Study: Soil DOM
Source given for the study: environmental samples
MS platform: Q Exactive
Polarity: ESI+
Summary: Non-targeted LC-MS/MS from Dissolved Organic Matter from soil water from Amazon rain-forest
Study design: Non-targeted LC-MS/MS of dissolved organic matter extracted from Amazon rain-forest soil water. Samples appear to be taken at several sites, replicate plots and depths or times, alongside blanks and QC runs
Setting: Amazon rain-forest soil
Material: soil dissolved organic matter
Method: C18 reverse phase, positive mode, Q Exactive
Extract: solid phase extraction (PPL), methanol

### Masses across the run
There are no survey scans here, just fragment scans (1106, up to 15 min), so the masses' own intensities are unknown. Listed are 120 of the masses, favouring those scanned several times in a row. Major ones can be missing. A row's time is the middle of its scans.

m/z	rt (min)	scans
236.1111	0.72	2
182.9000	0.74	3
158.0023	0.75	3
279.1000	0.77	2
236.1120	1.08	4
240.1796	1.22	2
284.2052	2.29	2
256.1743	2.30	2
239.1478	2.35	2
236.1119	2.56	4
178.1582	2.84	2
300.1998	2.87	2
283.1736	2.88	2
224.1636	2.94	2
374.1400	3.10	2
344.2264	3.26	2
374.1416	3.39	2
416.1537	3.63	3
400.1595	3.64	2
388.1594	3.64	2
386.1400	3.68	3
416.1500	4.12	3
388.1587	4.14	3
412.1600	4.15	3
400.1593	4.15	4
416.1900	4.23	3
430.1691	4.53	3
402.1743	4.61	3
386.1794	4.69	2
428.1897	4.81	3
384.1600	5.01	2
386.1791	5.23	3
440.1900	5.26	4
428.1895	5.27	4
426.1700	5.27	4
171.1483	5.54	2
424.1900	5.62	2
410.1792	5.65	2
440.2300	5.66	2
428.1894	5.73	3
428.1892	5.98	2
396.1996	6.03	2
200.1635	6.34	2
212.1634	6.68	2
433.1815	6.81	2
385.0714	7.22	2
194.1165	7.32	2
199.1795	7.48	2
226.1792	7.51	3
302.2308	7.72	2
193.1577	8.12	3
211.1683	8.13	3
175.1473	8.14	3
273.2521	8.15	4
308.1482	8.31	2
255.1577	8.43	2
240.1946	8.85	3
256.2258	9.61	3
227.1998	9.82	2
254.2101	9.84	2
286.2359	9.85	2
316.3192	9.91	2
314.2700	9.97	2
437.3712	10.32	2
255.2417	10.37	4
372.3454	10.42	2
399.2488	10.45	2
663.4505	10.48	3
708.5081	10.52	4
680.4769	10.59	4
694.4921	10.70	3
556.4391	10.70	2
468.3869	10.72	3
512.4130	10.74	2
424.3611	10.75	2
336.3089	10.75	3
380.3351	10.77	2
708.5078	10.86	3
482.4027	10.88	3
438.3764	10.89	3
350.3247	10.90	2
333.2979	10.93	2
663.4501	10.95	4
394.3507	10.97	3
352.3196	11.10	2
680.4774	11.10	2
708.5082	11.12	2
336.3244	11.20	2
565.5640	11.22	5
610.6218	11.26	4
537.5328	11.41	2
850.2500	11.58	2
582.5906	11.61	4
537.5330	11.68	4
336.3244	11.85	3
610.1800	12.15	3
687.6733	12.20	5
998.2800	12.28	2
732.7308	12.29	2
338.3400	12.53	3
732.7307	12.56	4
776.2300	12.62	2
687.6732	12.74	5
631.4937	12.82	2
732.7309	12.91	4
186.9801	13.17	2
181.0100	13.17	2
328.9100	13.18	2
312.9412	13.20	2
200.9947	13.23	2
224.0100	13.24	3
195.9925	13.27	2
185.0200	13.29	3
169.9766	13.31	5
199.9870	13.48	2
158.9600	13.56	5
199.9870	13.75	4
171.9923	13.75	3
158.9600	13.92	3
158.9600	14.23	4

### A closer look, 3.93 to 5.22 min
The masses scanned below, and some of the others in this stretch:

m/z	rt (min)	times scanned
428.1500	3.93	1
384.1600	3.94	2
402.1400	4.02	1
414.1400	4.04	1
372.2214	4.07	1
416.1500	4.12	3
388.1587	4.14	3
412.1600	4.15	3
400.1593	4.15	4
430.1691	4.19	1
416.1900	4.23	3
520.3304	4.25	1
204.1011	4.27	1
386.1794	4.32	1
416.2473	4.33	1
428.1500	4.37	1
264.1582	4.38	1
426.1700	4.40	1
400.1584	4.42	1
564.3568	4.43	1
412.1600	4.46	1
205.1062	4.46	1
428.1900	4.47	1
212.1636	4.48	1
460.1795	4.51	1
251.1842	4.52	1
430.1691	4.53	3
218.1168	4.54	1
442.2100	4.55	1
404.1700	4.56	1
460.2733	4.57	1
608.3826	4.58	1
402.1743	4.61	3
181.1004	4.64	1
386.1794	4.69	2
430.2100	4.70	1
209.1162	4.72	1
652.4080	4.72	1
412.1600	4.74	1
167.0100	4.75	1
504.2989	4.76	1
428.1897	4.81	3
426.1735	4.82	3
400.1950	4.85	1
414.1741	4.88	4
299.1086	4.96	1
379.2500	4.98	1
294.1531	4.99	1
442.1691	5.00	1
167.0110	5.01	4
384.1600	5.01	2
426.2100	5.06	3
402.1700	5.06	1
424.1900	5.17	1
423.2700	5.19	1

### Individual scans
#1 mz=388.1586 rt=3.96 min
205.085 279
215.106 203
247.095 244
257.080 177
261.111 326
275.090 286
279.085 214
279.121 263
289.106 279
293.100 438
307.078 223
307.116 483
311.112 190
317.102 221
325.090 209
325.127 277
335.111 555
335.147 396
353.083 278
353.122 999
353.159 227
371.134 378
Ion C17H26NO9+, likely [M+NH4]+ of C17H22O9; structure open. Class: Prenol lipids.
Peaks: 205.085 C12H13O3+ (loss of C5H13NO6); 215.106 C14H15O2+; 247.095 C14H15O4+; 257.080 C15H13O4+; 261.111 C15H17O4+; 275.090 C15H15O5+; 279.085 C14H15O6+; 279.121 C15H19O5+ (loss of C2H7NO4); 289.106 C16H17O5+; 293.100 C15H17O6+; 307.116 C16H19O6+; 311.112 C15H19O7+ (loss of C2H7NO2); 325.090 C15H17O8+; 325.127 C16H21O7+ (loss of CH5NO2); 335.111 C17H19O7+ (loss of 2 H2O + NH3); 353.122 C17H21O8+ (loss of H2O + NH3)

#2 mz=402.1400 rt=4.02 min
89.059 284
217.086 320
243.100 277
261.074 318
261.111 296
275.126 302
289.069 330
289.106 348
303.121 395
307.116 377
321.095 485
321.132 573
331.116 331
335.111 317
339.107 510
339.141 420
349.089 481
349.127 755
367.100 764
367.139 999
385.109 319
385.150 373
By mass alone: 89.059 C4H9O2+. No confident formula. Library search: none.

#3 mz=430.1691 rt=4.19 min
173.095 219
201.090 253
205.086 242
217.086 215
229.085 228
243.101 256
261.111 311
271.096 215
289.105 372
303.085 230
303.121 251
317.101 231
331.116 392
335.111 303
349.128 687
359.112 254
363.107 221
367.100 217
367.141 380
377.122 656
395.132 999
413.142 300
Ion C19H28NO10+, likely [M+NH4]+ of C19H24O10; structure open.
Peaks: 173.095 C12H13O+; 201.090 C13H13O2+; 205.086 C12H13O3+; 217.086 C13H13O3+; 229.085 C14H13O3+; 261.111 C15H17O4+ (loss of C4H11NO6); 271.096 C16H15O4+; 289.105 C16H17O5+; 303.085 C16H15O6+; 303.121 C17H19O5+; 317.101 C17H17O6+; 331.116 C18H19O6+; 335.111 C17H19O7+; 359.112 C19H19O7+; 363.107 C18H19O8+; 367.100 C17H19O9+; 377.122 C19H21O8+ (loss of 2 H2O + NH3); 395.132 C19H23O9+ (loss of H2O + NH3); 413.142 C19H25O10+ (loss of NH3)

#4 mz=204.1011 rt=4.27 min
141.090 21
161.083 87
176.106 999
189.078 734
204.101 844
The ion is C12H14NO2+.
Peaks: 176.106 C11H14NO+ (loss of CO); 189.078 C11H11NO2+•; 204.101 precursor

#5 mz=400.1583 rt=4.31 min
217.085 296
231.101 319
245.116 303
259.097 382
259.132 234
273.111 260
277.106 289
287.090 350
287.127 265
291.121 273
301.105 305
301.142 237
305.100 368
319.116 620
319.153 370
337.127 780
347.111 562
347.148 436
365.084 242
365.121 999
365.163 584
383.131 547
Ion C18H26NO9+, likely [M+NH4]+ of C18H22O9; structure open.
Peaks: 217.085 C13H13O3+ (loss of C5H13NO6); 231.101 C14H15O3+ (loss of C4H11NO6); 245.116 C15H17O3+ (loss of C3H9NO6); 259.132 C16H19O3+ (loss of C2H7NO6); 273.111 C16H17O4+; 277.106 C15H17O5+ (loss of C3H9NO4); 287.090 C16H15O5+; 287.127 C17H19O4+; 291.121 C16H19O5+ (loss of C2H7NO4); 301.105 C17H17O5+; 305.100 C16H17O6+; 319.116 C17H19O6+; 337.127 C17H21O7+ (loss of CH5NO2); 347.111 C18H19O7+ (loss of 2 H2O + NH3); 365.121 C18H21O8+ (loss of H2O + NH3); 383.131 C18H23O9+ (loss of NH3)

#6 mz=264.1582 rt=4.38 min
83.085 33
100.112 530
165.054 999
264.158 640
Ion C15H22NO3+, likely [M+H]+ of C15H21NO3; structure open.
Peaks: 100.112 C6H14N+ (loss of C9H8O3); 165.054 C9H9O3+ (loss of C6H13N); 264.158 precursor

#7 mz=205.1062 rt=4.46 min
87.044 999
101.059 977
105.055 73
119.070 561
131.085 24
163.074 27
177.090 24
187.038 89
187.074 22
Ion C9H17O5+, likely [M+H]+ of C9H16O5; structure open.
Peaks: 87.044 C4H7O2+ (loss of C5H10O3); 101.059 C5H9O2+ (loss of C4H8O3); 105.055 C4H9O3+ (loss of C5H8O2); 119.070 C5H11O3+ (loss of C4H6O2)

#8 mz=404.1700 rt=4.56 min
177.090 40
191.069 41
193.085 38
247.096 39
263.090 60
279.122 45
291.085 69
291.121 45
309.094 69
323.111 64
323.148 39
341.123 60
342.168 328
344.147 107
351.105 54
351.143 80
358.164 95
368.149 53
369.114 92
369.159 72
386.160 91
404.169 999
Neutral losses: H2O to 386.160, 2 H2O to 368.149, CH2O2 to 358.164. No confident formula. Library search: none.

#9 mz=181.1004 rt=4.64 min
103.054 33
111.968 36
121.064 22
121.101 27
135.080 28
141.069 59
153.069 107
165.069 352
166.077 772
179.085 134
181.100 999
The ion is C14H13+.
Peaks: 103.054 C8H7+ (loss of C6H6); 141.069 C11H9+ (loss of C3H4); 153.069 C12H9+ (loss of C2H4); 165.069 C13H9+ (loss of CH4); 166.077 C13H10+•; 181.100 precursor

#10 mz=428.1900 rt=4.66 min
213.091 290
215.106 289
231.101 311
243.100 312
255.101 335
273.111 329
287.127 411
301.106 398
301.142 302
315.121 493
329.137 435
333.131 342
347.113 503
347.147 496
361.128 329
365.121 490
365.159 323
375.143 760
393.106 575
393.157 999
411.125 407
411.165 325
Ion C20H30NO9+, likely [M+NH4]+ of C20H26O9; structure open.
Peaks: 213.091 C14H13O2+; 215.106 C14H15O2+; 231.101 C14H15O3+ (loss of C6H15NO6); 287.127 C17H19O4+; 301.106 C17H17O5+; 301.142 C18H21O4+; 315.121 C18H19O5+; 329.137 C19H21O5+; 333.131 C18H21O6+; 347.147 C19H23O6+; 361.128 C19H21O7+; 365.121 C18H21O8+; 365.159 C19H25O7+ (loss of CH5NO2); 375.143 C20H23O7+ (loss of 2 H2O + NH3)

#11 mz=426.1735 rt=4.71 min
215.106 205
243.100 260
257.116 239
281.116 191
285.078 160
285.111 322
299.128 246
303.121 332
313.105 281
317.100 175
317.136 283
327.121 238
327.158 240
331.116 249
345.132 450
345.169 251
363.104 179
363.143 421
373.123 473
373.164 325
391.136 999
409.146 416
Tentative composition C20H28NO9+. This ion alone may not settle the call.
Peaks: 215.106 C14H15O2+; 243.100 C15H15O3+ (loss of C5H13NO6); 257.116 C16H17O3+ (loss of C4H11NO6); 281.116 C18H17O3+; 285.111 C17H17O4+; 303.121 C17H19O5+ (loss of C3H9NO4); 313.105 C18H17O5+; 317.100 C17H17O6+; 317.136 C18H21O5+ (loss of C2H7NO4); 327.121 C19H19O5+; 331.116 C18H19O6+; 345.132 C19H21O6+; 363.143 C19H23O7+ (loss of CH5NO2); 391.136 C20H23O8+ (loss of H2O + NH3); 409.146 C20H25O9+ (loss of NH3)

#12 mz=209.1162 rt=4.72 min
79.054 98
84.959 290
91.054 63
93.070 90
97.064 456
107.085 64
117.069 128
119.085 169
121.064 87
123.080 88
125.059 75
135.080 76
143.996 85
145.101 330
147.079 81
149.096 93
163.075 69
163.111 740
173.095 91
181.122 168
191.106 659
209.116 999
The ion is C12H17O3+.
Peaks: 79.054 C6H7+ (loss of C6H10O3); 91.054 C7H7+ (loss of C5H10O3); 93.070 C7H9+ (loss of C5H8O3); 97.064 C6H9O+ (loss of C6H8O2); 107.085 C8H11+ (loss of C4H6O3); 117.069 C9H9+ (loss of C3H8O3); 119.085 C9H11+ (loss of C3H6O3); 121.064 C8H9O+ (loss of C4H8O2); 123.080 C8H11O+ (loss of C4H6O2); 125.059 C7H9O2+ (loss of C5H8O); 135.080 C9H11O+ (loss of C3H6O2); 145.101 C11H13+ (loss of CH2O2 + H2O); 147.079 C10H11O+ (loss of C2H6O2); 149.096 C10H13O+ (loss of C2H4O2); 163.075 C10H11O2+ (loss of C2H6O); 163.111 C11H15O+ (loss of CH2O2); 173.095 C12H13O+ (loss of 2 H2O); 181.122 C11H17O2+ (loss of CO); 191.106 C12H15O2+ (loss of H2O); 209.116 precursor

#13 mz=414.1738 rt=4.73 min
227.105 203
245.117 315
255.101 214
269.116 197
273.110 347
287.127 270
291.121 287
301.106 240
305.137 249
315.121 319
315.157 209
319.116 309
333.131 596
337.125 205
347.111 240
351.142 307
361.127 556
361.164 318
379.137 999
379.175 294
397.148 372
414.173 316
Ion C19H28NO9+, likely [M+NH4]+ of C19H24O9; structure open.
Peaks: 227.105 C15H15O2+; 245.117 C15H17O3+ (loss of C4H11NO6); 255.101 C16H15O3+; 269.116 C17H17O3+; 273.110 C16H17O4+; 287.127 C17H19O4+; 291.121 C16H19O5+ (loss of C3H9NO4); 301.106 C17H17O5+; 305.137 C17H21O5+ (loss of C2H7NO4); 315.121 C18H19O5+; 319.116 C17H19O6+; 333.131 C18H21O6+; 347.111 C18H19O7+; 351.142 C18H23O7+ (loss of CH5NO2); 361.127 C19H21O7+ (loss of 2 H2O + NH3); 379.137 C19H23O8+ (loss of H2O + NH3); 397.148 C19H25O9+ (loss of NH3); 414.173 precursor

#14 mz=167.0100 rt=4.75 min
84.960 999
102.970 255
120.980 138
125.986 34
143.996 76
Likely calcium adduct ion: CaC3H8N2O2Na+.

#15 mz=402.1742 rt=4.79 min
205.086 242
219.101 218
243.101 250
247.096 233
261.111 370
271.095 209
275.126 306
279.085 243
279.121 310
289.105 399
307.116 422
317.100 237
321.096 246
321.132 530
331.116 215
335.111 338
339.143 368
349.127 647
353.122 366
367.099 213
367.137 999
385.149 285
Ion C18H28NO9+, likely [M+NH4]+ of C18H24O9; structure open.
Peaks: 205.086 C12H13O3+ (loss of C6H15NO6); 219.101 C13H15O3+ (loss of C5H13NO6); 243.101 C15H15O3+; 261.111 C15H17O4+; 271.095 C16H15O4+; 275.126 C16H19O4+; 279.121 C15H19O5+ (loss of C3H9NO4); 289.105 C16H17O5+; 307.116 C16H19O6+; 317.100 C17H17O6+; 321.096 C16H17O7+; 321.132 C17H21O6+; 331.116 C18H19O6+; 335.111 C17H19O7+; 339.143 C17H23O7+ (loss of CH5NO2); 349.127 C18H21O7+ (loss of 2 H2O + NH3); 353.122 C17H21O8+; 367.137 C18H23O8+ (loss of H2O + NH3)

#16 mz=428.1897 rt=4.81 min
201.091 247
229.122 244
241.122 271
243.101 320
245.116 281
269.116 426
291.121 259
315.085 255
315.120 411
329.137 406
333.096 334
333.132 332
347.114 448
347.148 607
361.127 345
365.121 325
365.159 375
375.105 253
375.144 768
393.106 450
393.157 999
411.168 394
Ion C20H30NO9+, likely [M+NH4]+ of C20H26O9; structure open.
Peaks: 201.091 C13H13O2+; 229.122 C15H17O2+ (loss of C5H13NO7); 245.116 C15H17O3+ (loss of C5H13NO6); 269.116 C17H17O3+; 291.121 C16H19O5+ (loss of C4H11NO4); 315.085 C17H15O6+; 315.120 C18H19O5+; 329.137 C19H21O5+; 333.096 C17H17O7+; 333.132 C18H21O6+; 347.148 C19H23O6+; 361.127 C19H21O7+; 365.121 C18H21O8+; 365.159 C19H25O7+ (loss of CH5NO2)

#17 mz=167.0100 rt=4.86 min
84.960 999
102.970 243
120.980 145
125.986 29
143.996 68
Likely calcium adduct ion: CaC3H8N2O2Na+.

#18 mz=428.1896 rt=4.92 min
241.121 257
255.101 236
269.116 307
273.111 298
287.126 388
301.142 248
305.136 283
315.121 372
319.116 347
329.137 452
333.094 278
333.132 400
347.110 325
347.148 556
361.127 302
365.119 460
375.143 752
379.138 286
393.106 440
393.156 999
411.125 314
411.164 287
Ion C20H30NO9+, likely [M+NH4]+ of C20H26O9; structure open.
Peaks: 269.116 C17H17O3+; 287.126 C17H19O4+; 301.142 C18H21O4+; 305.136 C17H21O5+ (loss of C3H9NO4); 315.121 C18H19O5+; 319.116 C17H19O6+; 329.137 C19H21O5+; 333.094 C17H17O7+; 333.132 C18H21O6+; 347.110 C18H19O7+; 347.148 C19H23O6+; 361.127 C19H21O7+; 375.143 C20H23O7+ (loss of 2 H2O + NH3); 379.138 C19H23O8+; 411.164 C20H27O9+ (loss of NH3)

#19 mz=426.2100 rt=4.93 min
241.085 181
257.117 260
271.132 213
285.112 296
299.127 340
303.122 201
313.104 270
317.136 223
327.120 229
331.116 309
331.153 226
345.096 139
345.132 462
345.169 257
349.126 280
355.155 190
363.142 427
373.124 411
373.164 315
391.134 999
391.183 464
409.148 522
Ion C21H32NO8+, likely [M+NH4]+ of C21H28O8; structure open. Much of the strong signal is not assigned to this ion.

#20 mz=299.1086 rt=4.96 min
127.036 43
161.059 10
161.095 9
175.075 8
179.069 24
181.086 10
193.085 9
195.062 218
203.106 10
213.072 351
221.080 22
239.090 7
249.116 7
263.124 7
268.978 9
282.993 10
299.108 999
[M+Na]+ of C12H20O7; best candidate, uncertain: 3R-[3R-(3R-Hydroxybutyryloxy)-butyryloxy)buteric acid, CC(O)CC(=O)OC(C)CC(=O)OC(C)CC(=O)O.
Peaks: 127.036 C4H8NaO3+ (loss of C8H12O4); 179.069 C10H11O3+; 195.062 C8H12NaO4+ (loss of C4H8O3); 213.072 C8H14NaO5+ (loss of C4H6O2); 221.080 C12H13O4+; 299.108 precursor
Candidates for C12H20O7 [M+Na]+, with the chance of each: 0.69 3R-[3R-(3R-Hydroxybutyryloxy)-butyryloxy)buteric acid, CC(O)CC(=O)OC(C)CC(=O)OC(C)CC(=O)O; 0.31 something else

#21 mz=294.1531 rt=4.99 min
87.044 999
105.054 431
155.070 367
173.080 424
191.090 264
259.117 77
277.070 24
Appears at about the same time as scan 20, and together they fit one molecule, C12H20O7, as [M+Na]+ there and [M+NH4]+ here. The ion is then C12H24NO7+.
Peaks: 87.044 C4H7O2+; 105.054 C4H9O3+ (loss of C8H15NO4); 155.070 C8H11O3+; 173.080 C8H13O4+ (loss of C4H11NO3); 191.090 C8H15O5+ (loss of C4H9NO2); 259.117 C12H19O6+ (loss of H2O + NH3)

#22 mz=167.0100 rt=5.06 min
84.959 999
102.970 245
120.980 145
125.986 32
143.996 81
Likely calcium adduct ion: CaC3H8N2O2Na+.

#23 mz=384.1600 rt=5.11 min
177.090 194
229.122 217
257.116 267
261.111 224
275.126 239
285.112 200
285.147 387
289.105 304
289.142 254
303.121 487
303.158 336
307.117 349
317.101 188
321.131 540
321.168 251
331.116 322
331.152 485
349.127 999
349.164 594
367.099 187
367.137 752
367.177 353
Likely calcium adduct ion: CaC13H32N2O6S+.

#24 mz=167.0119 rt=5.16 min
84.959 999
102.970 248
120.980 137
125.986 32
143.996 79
Likely inorganic or metal-containing ion.

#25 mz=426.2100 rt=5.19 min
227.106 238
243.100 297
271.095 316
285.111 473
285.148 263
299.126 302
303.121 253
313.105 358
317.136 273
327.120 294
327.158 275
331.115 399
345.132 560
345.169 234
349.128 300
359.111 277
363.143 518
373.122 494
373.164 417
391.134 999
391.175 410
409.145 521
Ion C21H32NO8+, likely [M+NH4]+ of C21H28O8; structure open.

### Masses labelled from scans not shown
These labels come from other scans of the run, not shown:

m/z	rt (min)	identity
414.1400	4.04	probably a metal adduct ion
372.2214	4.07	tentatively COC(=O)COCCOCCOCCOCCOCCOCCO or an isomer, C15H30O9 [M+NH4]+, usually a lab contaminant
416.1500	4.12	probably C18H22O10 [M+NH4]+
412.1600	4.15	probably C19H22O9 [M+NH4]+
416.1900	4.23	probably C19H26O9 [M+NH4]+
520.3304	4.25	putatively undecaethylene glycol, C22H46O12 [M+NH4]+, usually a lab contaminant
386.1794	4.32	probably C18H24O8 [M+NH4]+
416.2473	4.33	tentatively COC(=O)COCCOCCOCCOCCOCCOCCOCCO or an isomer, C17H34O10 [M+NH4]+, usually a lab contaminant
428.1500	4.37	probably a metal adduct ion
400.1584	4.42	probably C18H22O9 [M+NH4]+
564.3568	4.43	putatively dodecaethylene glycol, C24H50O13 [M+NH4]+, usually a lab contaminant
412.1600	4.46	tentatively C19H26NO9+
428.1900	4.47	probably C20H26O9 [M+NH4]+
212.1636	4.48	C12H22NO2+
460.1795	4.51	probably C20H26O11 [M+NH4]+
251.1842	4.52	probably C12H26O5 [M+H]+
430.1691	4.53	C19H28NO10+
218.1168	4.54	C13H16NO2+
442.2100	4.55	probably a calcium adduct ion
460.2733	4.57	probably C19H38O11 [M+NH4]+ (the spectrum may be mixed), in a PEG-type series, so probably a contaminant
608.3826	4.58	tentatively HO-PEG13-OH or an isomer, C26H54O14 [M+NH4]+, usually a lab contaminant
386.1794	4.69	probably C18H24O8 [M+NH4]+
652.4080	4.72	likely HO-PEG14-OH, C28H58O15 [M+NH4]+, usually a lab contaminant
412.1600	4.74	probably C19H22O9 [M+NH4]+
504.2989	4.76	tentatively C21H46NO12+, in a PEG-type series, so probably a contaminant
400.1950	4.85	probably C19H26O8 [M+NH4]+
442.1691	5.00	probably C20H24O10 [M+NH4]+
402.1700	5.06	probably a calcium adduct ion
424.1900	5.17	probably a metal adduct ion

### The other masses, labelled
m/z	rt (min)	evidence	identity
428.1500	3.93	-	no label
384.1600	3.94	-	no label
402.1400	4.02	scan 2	no label
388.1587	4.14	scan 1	probably C17H22O9 [M+NH4]+
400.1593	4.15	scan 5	probably C18H22O9 [M+NH4]+
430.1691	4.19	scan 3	probably C19H24O10 [M+NH4]+
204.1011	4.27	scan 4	C12H14NO2+
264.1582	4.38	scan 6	probably C15H21NO3 [M+H]+
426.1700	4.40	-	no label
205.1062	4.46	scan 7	probably C9H16O5 [M+H]+
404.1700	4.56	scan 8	no label
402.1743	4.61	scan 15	probably C18H24O9 [M+NH4]+
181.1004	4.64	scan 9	C14H13+
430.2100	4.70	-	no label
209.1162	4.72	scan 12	C12H17O3+
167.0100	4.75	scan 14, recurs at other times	probably a calcium adduct ion (perhaps background, or a peak's tail)
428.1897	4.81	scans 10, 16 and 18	probably C20H26O9 [M+NH4]+
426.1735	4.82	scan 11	tentatively C20H28NO9+
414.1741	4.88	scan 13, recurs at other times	probably C19H24O9 [M+NH4]+ (perhaps background, or a peak's tail)
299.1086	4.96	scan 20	tentatively 3R-[3R-(3R-Hydroxybutyryloxy)-butyryloxy)buteric acid, C12H20O7 [M+Na]+
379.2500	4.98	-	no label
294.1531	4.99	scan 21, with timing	probably [M+NH4]+ of the molecule that gives 299.1086 (C12H20O7)
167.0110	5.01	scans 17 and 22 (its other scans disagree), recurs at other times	probably a calcium adduct ion (perhaps background, or a peak's tail)
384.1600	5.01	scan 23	probably a calcium adduct ion
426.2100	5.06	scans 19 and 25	probably C21H28O8 [M+NH4]+ (the spectrum may be mixed)
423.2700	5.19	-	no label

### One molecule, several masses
- At 4.96 min, 2 masses probably come from one molecule, tentatively 3R-[3R-(3R-Hydroxybutyryloxy)-butyryloxy)buteric acid (C12H20O7): 299.1086 [M+Na]+ and 294.1531 [M+NH4]+.